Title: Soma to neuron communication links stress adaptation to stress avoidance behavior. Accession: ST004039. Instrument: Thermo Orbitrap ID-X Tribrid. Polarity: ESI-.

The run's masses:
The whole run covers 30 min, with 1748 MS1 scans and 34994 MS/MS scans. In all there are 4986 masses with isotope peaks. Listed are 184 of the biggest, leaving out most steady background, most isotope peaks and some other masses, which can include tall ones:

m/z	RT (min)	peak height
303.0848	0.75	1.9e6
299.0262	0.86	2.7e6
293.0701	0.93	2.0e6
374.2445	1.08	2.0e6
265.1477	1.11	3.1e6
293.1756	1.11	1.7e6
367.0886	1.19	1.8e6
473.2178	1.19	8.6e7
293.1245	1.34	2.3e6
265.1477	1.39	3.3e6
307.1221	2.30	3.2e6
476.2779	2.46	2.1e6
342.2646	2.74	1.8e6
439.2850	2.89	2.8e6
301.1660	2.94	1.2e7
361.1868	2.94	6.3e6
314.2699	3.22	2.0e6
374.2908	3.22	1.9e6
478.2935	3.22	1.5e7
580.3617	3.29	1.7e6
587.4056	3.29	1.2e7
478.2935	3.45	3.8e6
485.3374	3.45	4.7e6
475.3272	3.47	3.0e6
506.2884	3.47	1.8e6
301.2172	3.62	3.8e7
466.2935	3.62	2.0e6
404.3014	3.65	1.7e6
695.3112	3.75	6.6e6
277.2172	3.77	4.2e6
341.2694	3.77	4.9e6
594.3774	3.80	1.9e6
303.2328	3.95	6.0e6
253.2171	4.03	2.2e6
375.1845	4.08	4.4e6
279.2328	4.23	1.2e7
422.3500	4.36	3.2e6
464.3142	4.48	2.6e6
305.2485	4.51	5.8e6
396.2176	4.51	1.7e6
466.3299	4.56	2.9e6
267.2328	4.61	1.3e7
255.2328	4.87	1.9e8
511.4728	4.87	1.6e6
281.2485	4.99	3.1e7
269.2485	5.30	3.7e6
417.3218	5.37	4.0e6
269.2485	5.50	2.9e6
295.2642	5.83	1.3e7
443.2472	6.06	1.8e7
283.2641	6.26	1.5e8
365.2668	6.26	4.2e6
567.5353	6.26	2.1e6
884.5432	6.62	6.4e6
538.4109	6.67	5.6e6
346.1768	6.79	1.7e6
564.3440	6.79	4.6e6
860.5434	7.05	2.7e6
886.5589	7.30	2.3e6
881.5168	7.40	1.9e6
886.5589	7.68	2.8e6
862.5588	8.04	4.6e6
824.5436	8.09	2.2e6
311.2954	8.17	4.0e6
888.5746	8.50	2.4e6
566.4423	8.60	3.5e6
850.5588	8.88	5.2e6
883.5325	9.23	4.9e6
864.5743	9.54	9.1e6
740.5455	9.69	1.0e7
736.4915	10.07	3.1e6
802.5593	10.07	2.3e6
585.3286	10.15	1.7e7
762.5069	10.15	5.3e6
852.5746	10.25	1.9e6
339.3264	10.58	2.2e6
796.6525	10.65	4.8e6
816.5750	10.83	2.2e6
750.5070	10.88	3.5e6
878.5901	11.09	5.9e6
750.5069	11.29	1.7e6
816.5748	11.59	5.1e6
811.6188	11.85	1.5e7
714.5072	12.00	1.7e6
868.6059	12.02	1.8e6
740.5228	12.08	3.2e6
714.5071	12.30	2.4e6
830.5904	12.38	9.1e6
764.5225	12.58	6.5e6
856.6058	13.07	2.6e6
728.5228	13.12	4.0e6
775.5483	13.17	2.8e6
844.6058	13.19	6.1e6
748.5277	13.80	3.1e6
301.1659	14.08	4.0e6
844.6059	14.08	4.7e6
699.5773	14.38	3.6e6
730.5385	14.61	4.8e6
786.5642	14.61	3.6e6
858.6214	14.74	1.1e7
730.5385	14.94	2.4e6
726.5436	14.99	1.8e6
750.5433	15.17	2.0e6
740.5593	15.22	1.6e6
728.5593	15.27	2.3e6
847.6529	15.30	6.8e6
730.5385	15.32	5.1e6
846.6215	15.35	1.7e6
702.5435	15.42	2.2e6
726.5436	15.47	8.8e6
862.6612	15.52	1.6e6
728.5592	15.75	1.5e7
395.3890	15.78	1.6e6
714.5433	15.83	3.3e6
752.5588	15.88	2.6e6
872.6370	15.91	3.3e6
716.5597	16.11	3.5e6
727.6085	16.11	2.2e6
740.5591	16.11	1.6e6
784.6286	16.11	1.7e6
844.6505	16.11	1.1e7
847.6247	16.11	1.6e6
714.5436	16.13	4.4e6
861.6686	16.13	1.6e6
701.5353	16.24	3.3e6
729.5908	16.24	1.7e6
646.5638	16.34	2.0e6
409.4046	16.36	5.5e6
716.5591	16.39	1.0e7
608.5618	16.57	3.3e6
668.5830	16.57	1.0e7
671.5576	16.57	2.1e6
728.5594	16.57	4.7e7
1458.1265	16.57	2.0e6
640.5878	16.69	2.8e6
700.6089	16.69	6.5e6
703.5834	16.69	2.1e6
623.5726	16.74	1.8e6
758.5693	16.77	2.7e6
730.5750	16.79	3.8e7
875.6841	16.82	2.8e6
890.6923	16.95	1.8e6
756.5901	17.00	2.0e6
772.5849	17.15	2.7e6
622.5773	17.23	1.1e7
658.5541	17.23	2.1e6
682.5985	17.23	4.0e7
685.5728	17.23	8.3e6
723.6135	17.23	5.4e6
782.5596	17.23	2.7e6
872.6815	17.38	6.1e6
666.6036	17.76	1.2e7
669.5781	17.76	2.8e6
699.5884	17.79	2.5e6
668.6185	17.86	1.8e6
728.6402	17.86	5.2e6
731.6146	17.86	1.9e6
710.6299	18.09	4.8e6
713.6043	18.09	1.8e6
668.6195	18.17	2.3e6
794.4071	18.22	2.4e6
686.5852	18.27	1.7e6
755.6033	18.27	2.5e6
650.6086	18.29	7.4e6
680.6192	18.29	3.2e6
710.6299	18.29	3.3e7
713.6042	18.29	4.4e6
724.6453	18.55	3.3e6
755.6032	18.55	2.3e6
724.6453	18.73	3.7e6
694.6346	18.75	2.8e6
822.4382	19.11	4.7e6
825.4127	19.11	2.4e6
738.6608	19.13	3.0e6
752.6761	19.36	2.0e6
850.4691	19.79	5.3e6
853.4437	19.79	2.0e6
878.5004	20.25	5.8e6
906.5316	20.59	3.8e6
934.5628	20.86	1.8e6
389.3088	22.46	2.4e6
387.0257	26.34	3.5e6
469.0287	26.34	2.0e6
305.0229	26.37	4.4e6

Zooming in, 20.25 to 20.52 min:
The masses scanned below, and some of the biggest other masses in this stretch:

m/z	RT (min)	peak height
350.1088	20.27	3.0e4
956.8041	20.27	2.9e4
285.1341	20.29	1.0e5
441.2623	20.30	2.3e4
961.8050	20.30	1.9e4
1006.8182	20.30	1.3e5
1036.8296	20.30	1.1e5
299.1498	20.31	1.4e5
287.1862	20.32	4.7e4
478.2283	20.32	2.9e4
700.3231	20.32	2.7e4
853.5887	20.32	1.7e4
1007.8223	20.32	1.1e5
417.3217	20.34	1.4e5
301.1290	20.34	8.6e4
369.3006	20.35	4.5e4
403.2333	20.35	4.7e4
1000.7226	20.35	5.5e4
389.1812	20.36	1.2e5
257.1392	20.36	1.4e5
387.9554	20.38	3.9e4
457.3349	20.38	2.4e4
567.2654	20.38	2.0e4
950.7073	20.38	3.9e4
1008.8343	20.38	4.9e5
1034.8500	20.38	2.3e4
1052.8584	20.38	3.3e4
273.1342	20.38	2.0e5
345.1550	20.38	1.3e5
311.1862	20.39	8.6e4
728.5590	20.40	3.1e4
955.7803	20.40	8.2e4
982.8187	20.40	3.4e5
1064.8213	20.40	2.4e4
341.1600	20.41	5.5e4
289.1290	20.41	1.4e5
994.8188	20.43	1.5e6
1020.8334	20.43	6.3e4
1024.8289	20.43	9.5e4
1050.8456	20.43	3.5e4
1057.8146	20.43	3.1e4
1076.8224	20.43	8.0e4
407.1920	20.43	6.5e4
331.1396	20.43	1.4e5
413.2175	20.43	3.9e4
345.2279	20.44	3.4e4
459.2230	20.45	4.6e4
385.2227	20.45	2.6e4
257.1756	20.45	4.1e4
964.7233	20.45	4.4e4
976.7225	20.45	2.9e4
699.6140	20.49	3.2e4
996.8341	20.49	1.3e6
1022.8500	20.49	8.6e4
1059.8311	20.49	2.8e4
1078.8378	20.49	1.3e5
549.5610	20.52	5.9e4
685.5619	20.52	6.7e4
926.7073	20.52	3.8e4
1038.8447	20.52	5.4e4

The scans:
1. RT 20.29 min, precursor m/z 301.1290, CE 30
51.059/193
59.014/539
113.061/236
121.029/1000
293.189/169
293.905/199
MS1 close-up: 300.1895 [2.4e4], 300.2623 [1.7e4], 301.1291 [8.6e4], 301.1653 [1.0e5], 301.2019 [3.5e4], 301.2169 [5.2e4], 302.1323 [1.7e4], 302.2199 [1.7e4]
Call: Ion formula C14H21O7-; adduct and structure open. (p = 0.96).
Assigned peaks:
  59.014 C2H3O2-
  113.061 C6H9O2- (loss of C8H12O5)
  121.029 C7H5O2- (loss of C7H16O5)

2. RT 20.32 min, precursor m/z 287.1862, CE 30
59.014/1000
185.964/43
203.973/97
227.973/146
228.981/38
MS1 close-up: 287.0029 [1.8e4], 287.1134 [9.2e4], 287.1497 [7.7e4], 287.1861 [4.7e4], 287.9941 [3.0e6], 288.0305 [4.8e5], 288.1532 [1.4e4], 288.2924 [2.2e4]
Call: Ion formula C15H27O5-; adduct and structure open. This ion alone may not settle the call. (p = 0.90).
Assigned peaks:
  59.014 C2H3O2-

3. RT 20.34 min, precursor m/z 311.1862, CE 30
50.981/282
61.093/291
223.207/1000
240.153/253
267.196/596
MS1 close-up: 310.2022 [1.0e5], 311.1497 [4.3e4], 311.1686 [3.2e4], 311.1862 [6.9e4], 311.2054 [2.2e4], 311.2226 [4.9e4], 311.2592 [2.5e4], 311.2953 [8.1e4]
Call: Ion formula C17H27O5-; adduct and structure open. (p = 0.92).
Assigned peaks:
  223.207 C15H27O- (loss of C2O4)
  267.196 C16H27O3- (loss of CO2)

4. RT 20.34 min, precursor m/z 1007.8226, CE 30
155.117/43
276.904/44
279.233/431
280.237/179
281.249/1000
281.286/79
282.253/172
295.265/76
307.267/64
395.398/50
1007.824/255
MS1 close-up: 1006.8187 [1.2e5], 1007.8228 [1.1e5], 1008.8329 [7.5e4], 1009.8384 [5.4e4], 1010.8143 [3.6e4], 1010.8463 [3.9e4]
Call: Best ion formula, uncertain: C60H113NO8P-. (p = 0.69) Class: Glycerophospholipids. The selected precursor is its M+1 isotope peak.

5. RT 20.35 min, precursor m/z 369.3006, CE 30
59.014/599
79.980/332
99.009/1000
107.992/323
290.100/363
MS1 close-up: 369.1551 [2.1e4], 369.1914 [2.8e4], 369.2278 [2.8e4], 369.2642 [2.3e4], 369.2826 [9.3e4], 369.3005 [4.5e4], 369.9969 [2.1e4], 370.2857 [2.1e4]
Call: Ion formula C22H41O4-; adduct and structure open. (p = 0.97).
Chance of each structure for C22H42O4 [M-H]-:
  4-octadecoxy-4-oxobutanoic acid, CCCCCCCCCCCCCCCCCCOC(=O)CCC(=O)O, p=26%
  4-(16-methylheptadecoxy)-4-oxobutanoic acid, CC(C)CCCCCCCCCCCCCCCOC(=O)CCC(=O)O, p=11%
  4-octadecan-9-yloxy-4-oxobutanoic acid, CCCCCCCCCC(CCCCCCCC)OC(=O)CCC(=O)O, p=10%
  something else, p=53%
Assigned peaks:
  59.014 C2H3O2-
  99.009 C4H3O3-

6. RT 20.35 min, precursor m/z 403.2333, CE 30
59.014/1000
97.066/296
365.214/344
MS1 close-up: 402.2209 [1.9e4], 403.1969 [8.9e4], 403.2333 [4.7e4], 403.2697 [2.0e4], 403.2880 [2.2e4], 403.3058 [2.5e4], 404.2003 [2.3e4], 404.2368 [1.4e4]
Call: Ion formula C20H35O8-; adduct and structure open. (p = 0.94).
Assigned peaks:
  59.014 C2H3O2-
  97.066 C6H9O-

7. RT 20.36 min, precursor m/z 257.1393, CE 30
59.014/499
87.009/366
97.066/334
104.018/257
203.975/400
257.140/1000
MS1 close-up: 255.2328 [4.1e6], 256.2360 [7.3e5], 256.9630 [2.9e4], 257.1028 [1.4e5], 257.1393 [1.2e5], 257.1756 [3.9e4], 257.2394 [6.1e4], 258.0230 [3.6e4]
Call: Ion formula C13H21O5-; adduct and structure open. (p = 0.93).
Assigned peaks:
  59.014 C2H3O2- (loss of C11H18O3)
  87.009 C3H3O3- (loss of C10H18O2)
  97.066 C6H9O- (loss of C7H12O4)
  257.140 C13H21O5- precursor

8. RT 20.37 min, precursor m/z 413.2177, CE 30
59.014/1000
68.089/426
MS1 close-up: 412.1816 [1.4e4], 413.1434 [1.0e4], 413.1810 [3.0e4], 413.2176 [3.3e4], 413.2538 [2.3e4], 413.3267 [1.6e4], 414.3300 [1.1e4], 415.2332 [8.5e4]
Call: Best ion formula, uncertain: C21H33O8-. This ion alone may not settle the call. (p = 0.78) The spectrum may be mixed.
Assigned peaks:
  59.014 C2H3O2-

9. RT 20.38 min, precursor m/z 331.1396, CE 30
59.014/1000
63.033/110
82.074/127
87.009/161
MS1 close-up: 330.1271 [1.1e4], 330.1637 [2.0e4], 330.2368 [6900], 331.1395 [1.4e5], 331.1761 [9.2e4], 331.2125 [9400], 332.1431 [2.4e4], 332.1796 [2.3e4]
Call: Ion formula C15H23O8-; adduct and structure open. (p = 0.92).
Assigned peaks:
  59.014 C2H3O2-
  87.009 C3H3O3-

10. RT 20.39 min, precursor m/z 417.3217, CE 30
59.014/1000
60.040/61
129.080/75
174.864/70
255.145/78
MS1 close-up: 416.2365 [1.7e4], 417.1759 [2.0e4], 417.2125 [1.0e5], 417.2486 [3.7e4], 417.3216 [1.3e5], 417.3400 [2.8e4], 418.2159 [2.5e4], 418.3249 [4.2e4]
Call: Ion formula C23H45O6-; adduct and structure open. (p = 0.92).
Assigned peaks:
  59.014 C2H3O2-

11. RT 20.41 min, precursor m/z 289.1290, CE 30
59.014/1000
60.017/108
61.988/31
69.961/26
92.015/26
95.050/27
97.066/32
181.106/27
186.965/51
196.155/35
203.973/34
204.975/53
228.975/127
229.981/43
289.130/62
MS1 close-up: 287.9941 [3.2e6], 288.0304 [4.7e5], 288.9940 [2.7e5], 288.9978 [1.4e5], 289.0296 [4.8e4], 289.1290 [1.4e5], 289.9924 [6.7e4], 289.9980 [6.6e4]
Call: Ion formula C13H21O7-; adduct and structure open. This ion alone may not settle the call. (p = 0.96).
Assigned peaks:
  59.014 C2H3O2-
  289.130 C13H21O7- precursor

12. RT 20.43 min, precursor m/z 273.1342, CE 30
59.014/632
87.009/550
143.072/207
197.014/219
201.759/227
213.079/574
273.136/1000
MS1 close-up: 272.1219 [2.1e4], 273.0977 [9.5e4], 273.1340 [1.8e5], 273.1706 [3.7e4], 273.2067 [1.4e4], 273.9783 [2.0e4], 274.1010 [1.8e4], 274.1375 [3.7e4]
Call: Ion formula C13H21O6-; adduct and structure open. (p = 0.99).
Assigned peaks:
  59.014 C2H3O2-
  87.009 C3H3O3- (loss of C10H18O3)
  143.072 C7H11O3- (loss of C6H10O3)
  273.136 C13H21O6- precursor

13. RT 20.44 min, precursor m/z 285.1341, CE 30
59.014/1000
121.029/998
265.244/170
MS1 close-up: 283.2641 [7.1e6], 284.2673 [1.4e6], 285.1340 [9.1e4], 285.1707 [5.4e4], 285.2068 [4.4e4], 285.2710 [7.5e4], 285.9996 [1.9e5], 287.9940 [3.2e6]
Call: Ion formula C14H21O6-; adduct and structure open. (p = 0.93).
Assigned peaks:
  59.014 C2H3O2-
  121.029 C7H5O2- (loss of C7H16O4)

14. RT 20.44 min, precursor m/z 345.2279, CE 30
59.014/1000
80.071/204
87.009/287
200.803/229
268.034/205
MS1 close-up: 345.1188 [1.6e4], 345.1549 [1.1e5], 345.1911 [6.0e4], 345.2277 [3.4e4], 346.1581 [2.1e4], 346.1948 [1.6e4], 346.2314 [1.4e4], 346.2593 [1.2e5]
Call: Ion formula C18H33O6-; adduct and structure open. (p = 0.96).
Assigned peaks:
  59.014 C2H3O2-
  87.009 C3H3O3-

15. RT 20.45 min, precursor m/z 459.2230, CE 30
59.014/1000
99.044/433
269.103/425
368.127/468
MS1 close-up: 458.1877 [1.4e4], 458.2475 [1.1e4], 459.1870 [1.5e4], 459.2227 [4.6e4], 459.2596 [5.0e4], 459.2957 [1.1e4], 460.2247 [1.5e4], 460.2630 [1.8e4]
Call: Best ion formula, uncertain: C22H35O10-. (p = 0.82) The spectrum may be mixed.
Assigned peaks:
  59.014 C2H3O2-
  99.044 C5H7O2-
  269.103 C13H17O6- (loss of C9H18O4)

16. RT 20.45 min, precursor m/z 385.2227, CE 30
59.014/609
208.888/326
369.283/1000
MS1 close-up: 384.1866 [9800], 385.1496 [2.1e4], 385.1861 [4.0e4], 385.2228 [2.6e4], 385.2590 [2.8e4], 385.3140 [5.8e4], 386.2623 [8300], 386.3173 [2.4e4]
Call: Best ion formula, uncertain: C20H33O7-. This ion alone may not settle the call. Much of the strong signal is not assigned to this ion. The spectrum may be mixed.

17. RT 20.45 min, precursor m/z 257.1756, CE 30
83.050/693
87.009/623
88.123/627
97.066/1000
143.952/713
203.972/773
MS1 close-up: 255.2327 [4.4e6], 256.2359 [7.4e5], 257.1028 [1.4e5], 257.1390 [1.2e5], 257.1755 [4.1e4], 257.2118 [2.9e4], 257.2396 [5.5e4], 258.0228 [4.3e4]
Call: Ion formula C14H25O4-; adduct and structure open. (p = 0.94).
Chance of each structure for C14H26O4 [M-H]-:
  CCCCCCCOC(=O)CCCCCC(=O)O (in silico), p=6%
  6-octoxy-6-oxohexanoic acid, CCCCCCCCOC(=O)CCCCC(=O)O, p=5%
  Diisobutyl adipate, CC(C)COC(=O)CCCCC(=O)OCC(C)C, p=4%
  something else, p=85%
Assigned peaks:
  83.050 C5H7O- (loss of C9H18O3)
  87.009 C3H3O3- (loss of C11H22O)
  97.066 C6H9O- (loss of C8H16O3)

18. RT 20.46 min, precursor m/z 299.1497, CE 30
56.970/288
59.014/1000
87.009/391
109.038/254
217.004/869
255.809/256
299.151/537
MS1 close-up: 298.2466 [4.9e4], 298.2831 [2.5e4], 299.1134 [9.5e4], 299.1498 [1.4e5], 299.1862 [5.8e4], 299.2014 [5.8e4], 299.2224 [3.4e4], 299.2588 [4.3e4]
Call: Best ion formula, uncertain: C15H23O6-. This scan alone may not settle the call. The spectrum may be mixed.

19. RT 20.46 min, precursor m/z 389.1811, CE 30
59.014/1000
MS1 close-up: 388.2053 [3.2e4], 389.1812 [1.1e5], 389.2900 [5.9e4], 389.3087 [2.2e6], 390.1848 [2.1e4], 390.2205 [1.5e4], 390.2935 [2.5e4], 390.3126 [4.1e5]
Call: Ion formula C18H29O9-; adduct and structure open. This scan alone may not settle the call. (p = 0.95) The spectrum may be mixed.
Assigned peaks:
  59.014 C2H3O2-

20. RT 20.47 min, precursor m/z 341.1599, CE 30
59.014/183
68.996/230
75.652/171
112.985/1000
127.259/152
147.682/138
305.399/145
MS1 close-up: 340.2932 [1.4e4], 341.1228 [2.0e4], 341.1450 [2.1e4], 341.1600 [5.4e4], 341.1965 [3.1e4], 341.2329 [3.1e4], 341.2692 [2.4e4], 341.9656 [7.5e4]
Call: Best ion formula, uncertain: C17H25O7-. This ion alone may not settle the call. Much of the strong signal is not assigned to this ion. The spectrum may be mixed.

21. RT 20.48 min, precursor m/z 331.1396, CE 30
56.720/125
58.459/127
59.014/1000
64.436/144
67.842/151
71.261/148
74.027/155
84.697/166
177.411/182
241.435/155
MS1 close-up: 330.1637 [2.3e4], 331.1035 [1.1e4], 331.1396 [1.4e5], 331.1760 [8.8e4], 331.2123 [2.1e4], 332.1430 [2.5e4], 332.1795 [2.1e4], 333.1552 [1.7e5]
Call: Ion formula C15H23O8-; adduct and structure open. This scan alone may not settle the call. Much of the strong signal is not assigned to this ion.

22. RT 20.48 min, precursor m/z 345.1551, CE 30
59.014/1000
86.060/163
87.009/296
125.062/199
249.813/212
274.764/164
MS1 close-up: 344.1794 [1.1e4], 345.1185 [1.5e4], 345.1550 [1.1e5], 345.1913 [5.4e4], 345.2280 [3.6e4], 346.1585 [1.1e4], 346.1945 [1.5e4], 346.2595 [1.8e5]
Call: Best ion formula, uncertain: C16H25O8-. (p = 0.61).
Assigned peaks:
  59.014 C2H3O2-
  87.009 C3H3O3-

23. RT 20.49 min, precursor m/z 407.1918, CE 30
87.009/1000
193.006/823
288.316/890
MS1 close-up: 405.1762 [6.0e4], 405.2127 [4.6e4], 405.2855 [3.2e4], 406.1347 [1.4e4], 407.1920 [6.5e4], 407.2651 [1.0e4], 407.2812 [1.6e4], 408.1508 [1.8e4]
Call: Best ion formula, uncertain: C18H31O10-.

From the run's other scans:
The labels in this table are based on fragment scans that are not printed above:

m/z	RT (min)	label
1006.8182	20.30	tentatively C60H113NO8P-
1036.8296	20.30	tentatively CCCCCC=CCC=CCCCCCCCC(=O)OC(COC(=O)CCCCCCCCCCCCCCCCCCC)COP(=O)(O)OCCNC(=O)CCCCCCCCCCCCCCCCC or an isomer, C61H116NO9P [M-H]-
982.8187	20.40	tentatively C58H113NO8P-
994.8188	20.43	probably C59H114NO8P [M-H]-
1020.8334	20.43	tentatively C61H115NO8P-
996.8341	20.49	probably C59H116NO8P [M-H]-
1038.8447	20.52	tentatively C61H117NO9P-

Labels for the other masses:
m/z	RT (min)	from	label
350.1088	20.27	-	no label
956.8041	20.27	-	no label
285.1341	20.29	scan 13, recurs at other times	C14H21O6- (perhaps background, or a peak's tail)
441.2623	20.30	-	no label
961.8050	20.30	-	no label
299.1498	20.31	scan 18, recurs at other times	tentatively C15H23O6- (the spectrum may be mixed) (perhaps background, or a peak's tail)
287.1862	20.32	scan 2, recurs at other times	probably C15H27O5- (perhaps background, or a peak's tail)
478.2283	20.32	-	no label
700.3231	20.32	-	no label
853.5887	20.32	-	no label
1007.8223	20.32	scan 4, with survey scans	probably an isotope peak of 1006.8182
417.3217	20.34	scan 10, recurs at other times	C23H45O6- (perhaps background, or a peak's tail)
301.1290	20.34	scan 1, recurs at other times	C14H21O7- (perhaps background, or a peak's tail)
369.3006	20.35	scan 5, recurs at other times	C22H41O4- (perhaps background, or a peak's tail)
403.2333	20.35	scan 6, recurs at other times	C20H35O8- (perhaps background, or a peak's tail)
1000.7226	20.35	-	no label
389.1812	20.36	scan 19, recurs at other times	probably C18H29O9- (the spectrum may be mixed) (perhaps background, or a peak's tail)
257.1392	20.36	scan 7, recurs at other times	C13H21O5- (perhaps background, or a peak's tail)
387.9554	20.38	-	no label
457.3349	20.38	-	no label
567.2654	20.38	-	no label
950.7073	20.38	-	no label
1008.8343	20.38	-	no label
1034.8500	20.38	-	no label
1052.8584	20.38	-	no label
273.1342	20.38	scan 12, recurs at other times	C13H21O6- (perhaps background, or a peak's tail)
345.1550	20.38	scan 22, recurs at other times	tentatively C16H25O8- (perhaps background, or a peak's tail)
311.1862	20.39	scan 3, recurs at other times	C17H27O5- (perhaps background, or a peak's tail)
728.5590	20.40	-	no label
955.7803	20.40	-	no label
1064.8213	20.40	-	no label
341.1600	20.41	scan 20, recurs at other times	tentatively C17H25O7- (the spectrum may be mixed) (perhaps background, or a peak's tail)
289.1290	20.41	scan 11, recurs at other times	probably C13H21O7- (perhaps background, or a peak's tail)
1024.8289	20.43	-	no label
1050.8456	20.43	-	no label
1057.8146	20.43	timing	probably [M+NO3]- of the molecule that gives 994.8188 (C59H114NO8P)
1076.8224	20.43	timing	probably [M-H+CH3COONa]- of the molecule that gives 994.8188 (C59H114NO8P)
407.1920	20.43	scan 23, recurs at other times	tentatively C18H31O10- (perhaps background, or a peak's tail)
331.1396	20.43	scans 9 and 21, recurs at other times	C15H23O8- (perhaps background, or a peak's tail)
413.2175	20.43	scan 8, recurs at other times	tentatively C21H33O8- (the spectrum may be mixed) (perhaps background, or a peak's tail)
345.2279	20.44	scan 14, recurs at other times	C18H33O6- (perhaps background, or a peak's tail)
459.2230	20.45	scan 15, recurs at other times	tentatively C22H35O10- (the spectrum may be mixed) (perhaps background, or a peak's tail)
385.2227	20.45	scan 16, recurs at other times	tentatively C20H33O7- (the spectrum may be mixed) (perhaps background, or a peak's tail)
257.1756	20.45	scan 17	C14H25O4-
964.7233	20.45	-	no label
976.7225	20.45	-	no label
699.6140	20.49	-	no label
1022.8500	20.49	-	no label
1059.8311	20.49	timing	probably [M+NO3]- of the molecule that gives 996.8341 (C59H116NO8P)
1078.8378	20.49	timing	probably [M-H+CH3COONa]- of the molecule that gives 996.8341 (C59H116NO8P)
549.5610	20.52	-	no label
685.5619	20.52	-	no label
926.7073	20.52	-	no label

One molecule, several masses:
- At 20.43 min, 3 masses probably come from one molecule, C59H114NO8P: 994.8188 [M-H]-, 1057.8146 [M+NO3]- and 1076.8224 [M-H+CH3COONa]-.
- At 20.49 min, 3 masses probably come from one molecule, C59H116NO8P: 996.8341 [M-H]-, 1059.8311 [M+NO3]- and 1078.8378 [M-H+CH3COONa]-.